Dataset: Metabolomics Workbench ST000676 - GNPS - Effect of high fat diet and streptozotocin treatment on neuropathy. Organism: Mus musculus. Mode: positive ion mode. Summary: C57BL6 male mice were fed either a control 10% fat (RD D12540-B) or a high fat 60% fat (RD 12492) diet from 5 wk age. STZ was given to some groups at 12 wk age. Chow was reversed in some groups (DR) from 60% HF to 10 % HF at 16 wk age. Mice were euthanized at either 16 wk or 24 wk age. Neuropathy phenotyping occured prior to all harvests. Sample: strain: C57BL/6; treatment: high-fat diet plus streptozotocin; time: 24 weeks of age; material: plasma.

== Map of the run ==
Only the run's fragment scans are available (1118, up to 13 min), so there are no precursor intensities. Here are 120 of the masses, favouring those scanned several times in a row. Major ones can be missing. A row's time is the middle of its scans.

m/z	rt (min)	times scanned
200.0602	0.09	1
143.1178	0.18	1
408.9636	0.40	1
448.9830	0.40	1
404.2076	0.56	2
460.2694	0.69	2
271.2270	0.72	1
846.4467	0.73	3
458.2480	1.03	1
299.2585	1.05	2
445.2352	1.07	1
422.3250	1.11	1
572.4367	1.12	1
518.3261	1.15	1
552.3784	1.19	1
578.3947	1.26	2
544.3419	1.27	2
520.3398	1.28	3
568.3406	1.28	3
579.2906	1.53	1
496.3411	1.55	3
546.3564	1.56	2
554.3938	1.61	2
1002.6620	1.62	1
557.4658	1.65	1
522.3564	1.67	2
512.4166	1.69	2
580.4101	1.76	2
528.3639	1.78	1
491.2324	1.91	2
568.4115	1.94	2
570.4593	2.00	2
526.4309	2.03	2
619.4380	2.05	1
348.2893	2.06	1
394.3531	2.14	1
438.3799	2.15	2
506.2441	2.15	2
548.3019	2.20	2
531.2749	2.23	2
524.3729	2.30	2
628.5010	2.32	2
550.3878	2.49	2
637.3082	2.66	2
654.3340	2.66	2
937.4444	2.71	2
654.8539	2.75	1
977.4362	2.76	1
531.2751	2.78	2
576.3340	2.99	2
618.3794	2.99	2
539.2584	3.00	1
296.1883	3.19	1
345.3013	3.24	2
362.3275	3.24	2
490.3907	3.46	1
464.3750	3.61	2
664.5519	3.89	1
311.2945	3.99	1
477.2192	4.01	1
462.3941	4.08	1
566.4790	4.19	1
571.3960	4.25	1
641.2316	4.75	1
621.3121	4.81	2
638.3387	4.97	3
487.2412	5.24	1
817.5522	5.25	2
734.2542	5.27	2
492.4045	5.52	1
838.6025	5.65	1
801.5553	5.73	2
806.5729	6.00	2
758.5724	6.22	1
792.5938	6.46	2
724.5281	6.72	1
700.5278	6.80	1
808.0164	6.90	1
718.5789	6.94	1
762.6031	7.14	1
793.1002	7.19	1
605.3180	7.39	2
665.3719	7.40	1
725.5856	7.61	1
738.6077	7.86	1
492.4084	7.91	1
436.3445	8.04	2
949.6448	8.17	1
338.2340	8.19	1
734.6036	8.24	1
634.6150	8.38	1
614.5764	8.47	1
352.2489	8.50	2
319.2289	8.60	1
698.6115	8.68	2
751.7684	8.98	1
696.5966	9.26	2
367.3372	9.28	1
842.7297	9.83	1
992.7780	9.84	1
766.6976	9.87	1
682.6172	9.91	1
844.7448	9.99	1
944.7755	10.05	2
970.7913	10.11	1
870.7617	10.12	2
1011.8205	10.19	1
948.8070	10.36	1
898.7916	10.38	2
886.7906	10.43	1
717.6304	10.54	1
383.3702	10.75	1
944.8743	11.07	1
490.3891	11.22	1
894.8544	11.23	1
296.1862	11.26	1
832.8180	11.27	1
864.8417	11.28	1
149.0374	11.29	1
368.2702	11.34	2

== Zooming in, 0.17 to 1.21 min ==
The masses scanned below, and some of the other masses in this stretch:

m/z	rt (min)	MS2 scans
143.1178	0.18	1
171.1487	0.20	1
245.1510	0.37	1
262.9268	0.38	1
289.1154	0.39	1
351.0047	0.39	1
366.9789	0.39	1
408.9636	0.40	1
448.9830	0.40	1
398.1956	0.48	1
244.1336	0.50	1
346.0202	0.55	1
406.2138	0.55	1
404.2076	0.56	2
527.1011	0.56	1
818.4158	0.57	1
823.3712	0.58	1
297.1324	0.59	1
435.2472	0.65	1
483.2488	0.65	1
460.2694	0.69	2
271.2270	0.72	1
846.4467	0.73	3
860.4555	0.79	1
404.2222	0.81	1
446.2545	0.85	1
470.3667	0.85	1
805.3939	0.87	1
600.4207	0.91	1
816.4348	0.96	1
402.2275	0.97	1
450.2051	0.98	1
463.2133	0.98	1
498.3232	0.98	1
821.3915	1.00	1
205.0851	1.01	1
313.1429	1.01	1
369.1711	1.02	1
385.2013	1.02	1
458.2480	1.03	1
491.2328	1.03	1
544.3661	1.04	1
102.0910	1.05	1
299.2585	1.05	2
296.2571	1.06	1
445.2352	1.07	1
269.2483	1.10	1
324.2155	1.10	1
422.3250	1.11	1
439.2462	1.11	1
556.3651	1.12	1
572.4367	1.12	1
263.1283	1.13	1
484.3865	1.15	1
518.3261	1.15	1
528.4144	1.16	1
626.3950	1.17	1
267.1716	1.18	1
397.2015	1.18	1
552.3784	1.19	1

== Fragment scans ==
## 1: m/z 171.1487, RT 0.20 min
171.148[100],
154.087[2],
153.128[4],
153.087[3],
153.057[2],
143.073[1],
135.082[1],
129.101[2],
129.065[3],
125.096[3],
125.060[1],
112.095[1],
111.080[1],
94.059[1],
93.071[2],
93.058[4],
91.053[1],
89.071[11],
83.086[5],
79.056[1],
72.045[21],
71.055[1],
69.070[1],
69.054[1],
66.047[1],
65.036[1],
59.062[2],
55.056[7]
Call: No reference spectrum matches. No formula scored well. By mass alone: 89.071 C3H9N2O+, 83.086 C6H11+, 72.045 C3H6NO+.

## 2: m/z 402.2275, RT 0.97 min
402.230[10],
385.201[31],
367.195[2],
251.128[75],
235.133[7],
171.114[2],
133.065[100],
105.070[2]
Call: Assigned ions: 385.201 C23H29O5+, 251.128 C14H19O4+, 133.065 C9H9O+. Best ion formula, uncertain: C23H32NO5+. Estimated probability 0.67.

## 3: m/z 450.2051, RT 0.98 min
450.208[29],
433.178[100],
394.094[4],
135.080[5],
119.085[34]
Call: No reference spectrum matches. Formula candidates: C25H28N3O5+ 0.58; C22H32N3O5S+ 0.14; C20H33N3NaO5S+ 0.10. Precursor loses NH3 to 433.178.

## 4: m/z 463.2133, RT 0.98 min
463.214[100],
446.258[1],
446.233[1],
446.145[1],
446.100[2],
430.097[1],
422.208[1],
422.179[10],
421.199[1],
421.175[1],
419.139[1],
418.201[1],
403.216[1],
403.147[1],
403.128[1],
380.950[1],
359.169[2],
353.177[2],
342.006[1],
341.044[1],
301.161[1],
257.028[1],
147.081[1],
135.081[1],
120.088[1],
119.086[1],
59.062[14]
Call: Best ion formula, uncertain: C24H29FN4NaO3+. Another ion of the same compound would help confirm this.

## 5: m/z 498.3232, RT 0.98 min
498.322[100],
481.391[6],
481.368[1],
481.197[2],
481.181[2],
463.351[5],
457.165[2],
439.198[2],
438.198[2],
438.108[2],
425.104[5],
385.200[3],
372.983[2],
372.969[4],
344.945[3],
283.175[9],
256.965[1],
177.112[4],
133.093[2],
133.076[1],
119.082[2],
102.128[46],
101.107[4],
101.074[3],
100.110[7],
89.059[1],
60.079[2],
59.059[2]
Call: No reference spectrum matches. No formula scored well. By mass alone: 102.128 C6H16N+, 101.107 C5H13N2+.

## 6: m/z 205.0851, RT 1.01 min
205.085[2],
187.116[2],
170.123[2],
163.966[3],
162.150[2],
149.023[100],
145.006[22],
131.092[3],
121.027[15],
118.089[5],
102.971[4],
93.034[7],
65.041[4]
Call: Tentatively Monobutyl phthalate, CCCCOC(=O)c1ccccc1C(=O)O (C12H14O4, [M+H-H2O]+). Estimated probability 0.68. Likely class: Benzene and substituted derivatives. This scan alone may not settle the call.
Chance of each structure for C12H14O4 [M+H-H2O]+: Monobutyl phthalate, CCCCOC(=O)c1ccccc1C(=O)O 68% | other 32%

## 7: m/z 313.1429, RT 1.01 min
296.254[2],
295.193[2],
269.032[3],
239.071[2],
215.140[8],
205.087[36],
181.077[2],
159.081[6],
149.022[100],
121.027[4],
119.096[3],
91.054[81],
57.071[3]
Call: [M+H]+ of C19H20O4; probably Benzyl butyl phthalate, CCCCOC(=O)c1ccccc1C(=O)OCc1ccccc1 or a near isomer. Estimated probability 0.80. Likely class: Benzene and substituted derivatives.
Chance of each structure for C19H20O4 [M+H]+: Benzyl butyl phthalate, CCCCOC(=O)c1ccccc1C(=O)OCc1ccccc1 44% | other 56%

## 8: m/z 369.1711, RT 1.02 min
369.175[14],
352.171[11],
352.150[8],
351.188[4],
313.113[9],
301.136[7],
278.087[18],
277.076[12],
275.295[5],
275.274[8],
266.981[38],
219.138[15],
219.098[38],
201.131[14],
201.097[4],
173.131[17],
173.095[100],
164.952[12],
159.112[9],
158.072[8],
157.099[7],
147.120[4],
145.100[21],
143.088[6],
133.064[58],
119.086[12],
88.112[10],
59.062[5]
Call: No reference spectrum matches. No formula scored well. By mass alone: 119.086 C9H11+, 88.112 C5H14N+.

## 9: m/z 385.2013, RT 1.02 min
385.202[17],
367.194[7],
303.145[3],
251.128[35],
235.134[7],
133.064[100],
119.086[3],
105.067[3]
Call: C23H29O5+; most likely C23H28O5 as [M+H]+. No structure assigned. Estimated probability 0.86.

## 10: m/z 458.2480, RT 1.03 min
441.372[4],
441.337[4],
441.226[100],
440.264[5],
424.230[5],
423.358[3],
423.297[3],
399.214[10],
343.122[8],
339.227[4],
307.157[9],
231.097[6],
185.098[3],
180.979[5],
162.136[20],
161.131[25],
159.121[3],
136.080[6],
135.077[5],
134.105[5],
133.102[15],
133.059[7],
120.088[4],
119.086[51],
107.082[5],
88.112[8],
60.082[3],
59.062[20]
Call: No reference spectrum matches. No formula scored well. By mass alone: 119.086 C9H11+, 88.112 C5H14N+.

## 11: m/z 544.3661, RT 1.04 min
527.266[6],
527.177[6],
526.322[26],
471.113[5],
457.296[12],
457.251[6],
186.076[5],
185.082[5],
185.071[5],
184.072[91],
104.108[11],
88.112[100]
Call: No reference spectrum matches. No formula scored well. By mass alone: 104.108 C5H14NO+, 88.112 C5H14N+.

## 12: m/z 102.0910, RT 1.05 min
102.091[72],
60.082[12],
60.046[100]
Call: Best ion formula, uncertain: C5H12NO+.

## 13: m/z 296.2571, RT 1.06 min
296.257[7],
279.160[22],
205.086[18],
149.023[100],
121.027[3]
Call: Best ion formula, uncertain: C16H35NNaO2+. Another ion of the same compound would help confirm this.

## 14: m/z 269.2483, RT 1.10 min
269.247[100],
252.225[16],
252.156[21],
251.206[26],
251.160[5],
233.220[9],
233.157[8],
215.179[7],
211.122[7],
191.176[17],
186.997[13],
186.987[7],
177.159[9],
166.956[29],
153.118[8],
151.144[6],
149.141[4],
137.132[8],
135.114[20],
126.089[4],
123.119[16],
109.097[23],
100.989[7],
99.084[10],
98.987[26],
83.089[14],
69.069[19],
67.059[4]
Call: Best ion formula, uncertain: C17H33O2+.

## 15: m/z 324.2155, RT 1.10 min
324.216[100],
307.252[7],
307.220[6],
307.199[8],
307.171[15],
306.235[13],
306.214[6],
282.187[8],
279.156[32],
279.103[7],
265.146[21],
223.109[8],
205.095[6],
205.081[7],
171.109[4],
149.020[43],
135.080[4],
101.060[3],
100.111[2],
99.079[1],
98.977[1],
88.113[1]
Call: The ion is C18H30NO4+. This scan alone may not settle the call.

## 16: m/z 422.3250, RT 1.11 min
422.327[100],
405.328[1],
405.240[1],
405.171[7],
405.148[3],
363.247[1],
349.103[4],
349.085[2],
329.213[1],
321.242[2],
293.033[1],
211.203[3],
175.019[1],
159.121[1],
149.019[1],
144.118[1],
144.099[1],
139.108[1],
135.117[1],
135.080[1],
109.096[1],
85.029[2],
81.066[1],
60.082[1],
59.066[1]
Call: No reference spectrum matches. No formula scored well. Precursor loses C3H9N to 363.247. By mass alone: 135.117 C10H15+, 85.029 C4H5O2+, 60.082 C3H10N+. Possible markers: 85.029 (the acylcarnitine marker).

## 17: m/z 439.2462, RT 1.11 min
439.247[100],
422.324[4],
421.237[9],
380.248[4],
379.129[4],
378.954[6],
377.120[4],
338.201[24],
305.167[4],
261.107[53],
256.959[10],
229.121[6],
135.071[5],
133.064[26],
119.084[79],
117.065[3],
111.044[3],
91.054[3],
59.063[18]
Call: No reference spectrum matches. Formula candidates: C22H35N2O7+ 0.58; C23H39N2O2S2+ 0.25. The first would be C22H34N2O7 as [M+H]+. Under C22H35N2O7+: assigned product ions: 261.107 C10H17N2O6+, 229.121 C15H17O2+, 133.064 C9H9O+, 119.084 C9H11+.

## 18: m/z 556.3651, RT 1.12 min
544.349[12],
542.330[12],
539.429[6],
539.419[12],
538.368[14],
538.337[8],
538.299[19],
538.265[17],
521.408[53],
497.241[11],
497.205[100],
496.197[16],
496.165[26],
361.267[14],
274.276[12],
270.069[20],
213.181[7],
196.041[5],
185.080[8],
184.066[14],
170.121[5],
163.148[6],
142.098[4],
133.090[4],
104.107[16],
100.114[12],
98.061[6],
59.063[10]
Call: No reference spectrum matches. No formula scored well. By mass alone: 163.148 C12H19+, 104.107 C5H14NO+, 98.061 C5H8NO+. Possible markers: 104.107 (choline).

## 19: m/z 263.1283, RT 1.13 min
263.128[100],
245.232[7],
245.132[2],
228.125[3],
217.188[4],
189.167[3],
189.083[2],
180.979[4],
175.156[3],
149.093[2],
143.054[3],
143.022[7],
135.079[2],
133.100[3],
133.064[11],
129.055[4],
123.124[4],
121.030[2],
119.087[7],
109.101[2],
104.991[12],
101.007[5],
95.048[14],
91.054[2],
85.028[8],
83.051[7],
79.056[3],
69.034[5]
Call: Peaks explained: 133.064 C9H9O+, 95.048 C6H7O+, 85.028 C4H5O2+. The ion is C15H19O4+.

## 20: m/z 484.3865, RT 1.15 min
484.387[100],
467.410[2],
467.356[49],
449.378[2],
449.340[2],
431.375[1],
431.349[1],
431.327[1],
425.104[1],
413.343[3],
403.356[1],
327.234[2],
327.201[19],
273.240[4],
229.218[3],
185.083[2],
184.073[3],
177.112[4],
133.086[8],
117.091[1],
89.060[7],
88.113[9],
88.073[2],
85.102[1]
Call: Fragment formulas: 467.356 C24H51O8+, 327.201 C14H31O8+, 133.086 C6H13O3+. [M+NH4]+ of C24H50O8; a weak lead is CCCCCCCCCCOCCOCCOCCOCCOCCOCCOCCO or something close to it. Estimated probability 0.54. Likely class: Organooxygen compounds.

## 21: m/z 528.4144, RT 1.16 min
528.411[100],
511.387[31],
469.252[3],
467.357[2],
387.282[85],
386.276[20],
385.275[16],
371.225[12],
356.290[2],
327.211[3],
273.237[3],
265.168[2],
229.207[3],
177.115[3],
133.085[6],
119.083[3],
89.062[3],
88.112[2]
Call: The ion is C26H58NO9+. This scan alone may not settle the call.

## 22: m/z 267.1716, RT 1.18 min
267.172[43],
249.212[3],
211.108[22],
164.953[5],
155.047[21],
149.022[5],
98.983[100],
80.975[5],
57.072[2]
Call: [M+H]+ of C12H27O4P, probably Tributyl phosphate, CCCCOP(=O)(OCCCC)OCCCC. Estimated probability 0.78. Likely class: Organic phosphoric acids and derivatives.
Chance of each structure for C12H27O4P [M+H]+: Tributyl phosphate, CCCCOP(=O)(OCCCC)OCCCC 78% | Triisobutyl phosphate, CC(C)COP(=O)(OCC(C)C)OCC(C)C 6% | other 16%

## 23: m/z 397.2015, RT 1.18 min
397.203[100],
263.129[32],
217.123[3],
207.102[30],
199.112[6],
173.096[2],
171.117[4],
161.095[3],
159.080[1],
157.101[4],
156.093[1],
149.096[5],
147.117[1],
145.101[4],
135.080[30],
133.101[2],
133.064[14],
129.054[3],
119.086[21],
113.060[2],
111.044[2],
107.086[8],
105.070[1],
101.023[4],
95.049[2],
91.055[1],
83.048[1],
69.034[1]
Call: Best ion formula, uncertain: C24H29O5+. Estimated probability 0.58.
Chance of each structure for C24H30O6 [M+H-H2O]+: Dimethyldibenzylidene sorbitol, Cc1ccc(C2OC3COC(c4ccc(C)c(C)c4)OC3C(C(O)CO)O2)cc1C 10% | Cc1cc(C)cc(C2OC3COC(c4cc(C)cc(C)c4)OC3C(C(O)CO)O2)c1 3% | other 87%

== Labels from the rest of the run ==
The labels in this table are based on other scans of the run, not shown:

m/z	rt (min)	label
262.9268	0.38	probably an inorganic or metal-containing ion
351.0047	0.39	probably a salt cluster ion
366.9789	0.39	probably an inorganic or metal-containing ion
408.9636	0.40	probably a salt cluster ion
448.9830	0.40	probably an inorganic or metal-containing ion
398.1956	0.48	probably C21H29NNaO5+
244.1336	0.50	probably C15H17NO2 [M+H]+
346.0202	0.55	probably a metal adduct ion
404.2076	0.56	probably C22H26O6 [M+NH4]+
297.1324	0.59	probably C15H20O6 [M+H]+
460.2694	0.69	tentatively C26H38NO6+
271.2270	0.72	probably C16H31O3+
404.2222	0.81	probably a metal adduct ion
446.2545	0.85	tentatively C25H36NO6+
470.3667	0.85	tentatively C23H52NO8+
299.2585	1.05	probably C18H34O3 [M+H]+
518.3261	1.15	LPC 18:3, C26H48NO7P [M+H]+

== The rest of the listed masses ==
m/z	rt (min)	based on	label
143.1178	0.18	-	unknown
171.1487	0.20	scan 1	unknown
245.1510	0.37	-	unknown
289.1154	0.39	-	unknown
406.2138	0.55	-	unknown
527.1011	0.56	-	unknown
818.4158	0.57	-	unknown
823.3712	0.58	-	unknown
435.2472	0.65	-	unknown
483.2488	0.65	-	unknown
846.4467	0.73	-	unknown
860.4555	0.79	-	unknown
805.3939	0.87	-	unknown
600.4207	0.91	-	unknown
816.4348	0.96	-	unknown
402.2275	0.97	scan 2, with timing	probably [M+NH4]+ of the molecule that gives 385.2013 (C23H28O5)
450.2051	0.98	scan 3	unknown
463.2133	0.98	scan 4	tentatively C24H29FN4NaO3+
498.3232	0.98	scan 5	unknown
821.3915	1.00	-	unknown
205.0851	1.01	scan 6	tentatively Monobutyl phthalate, C12H14O4 [M+H-H2O]+, usually a lab contaminant
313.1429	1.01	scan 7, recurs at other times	likely Benzyl butyl phthalate or an isomer, C19H20O4 [M+H]+, usually a lab contaminant (perhaps background, or a peak's tail)
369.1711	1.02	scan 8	unknown
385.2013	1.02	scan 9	probably C23H28O5 [M+H]+
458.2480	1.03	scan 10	unknown
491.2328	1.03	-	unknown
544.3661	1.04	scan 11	unknown
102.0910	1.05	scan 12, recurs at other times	tentatively C5H12NO+ (perhaps background, or a peak's tail)
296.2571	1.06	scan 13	tentatively C16H35NNaO2+
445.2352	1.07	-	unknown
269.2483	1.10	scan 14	tentatively C17H33O2+
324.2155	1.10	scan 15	probably C18H30NO4+
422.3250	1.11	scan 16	unknown
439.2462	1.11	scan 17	unknown
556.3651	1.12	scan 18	unknown
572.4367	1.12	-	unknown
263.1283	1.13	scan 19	probably C15H19O4+
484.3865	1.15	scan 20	tentatively CCCCCCCCCCOCCOCCOCCOCCOCCOCCOCCO or an isomer, C24H50O8 [M+NH4]+, usually a lab contaminant
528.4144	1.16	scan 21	probably C26H58NO9+
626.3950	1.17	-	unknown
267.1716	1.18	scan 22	likely Tributyl phosphate, C12H27O4P [M+H]+, usually a lab contaminant
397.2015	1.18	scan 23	tentatively C24H29O5+
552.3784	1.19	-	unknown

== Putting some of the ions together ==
- At 1.02 min, 2 masses probably come from one molecule, C23H28O5: 385.2013 [M+H]+ and 402.2275 [M+NH4]+.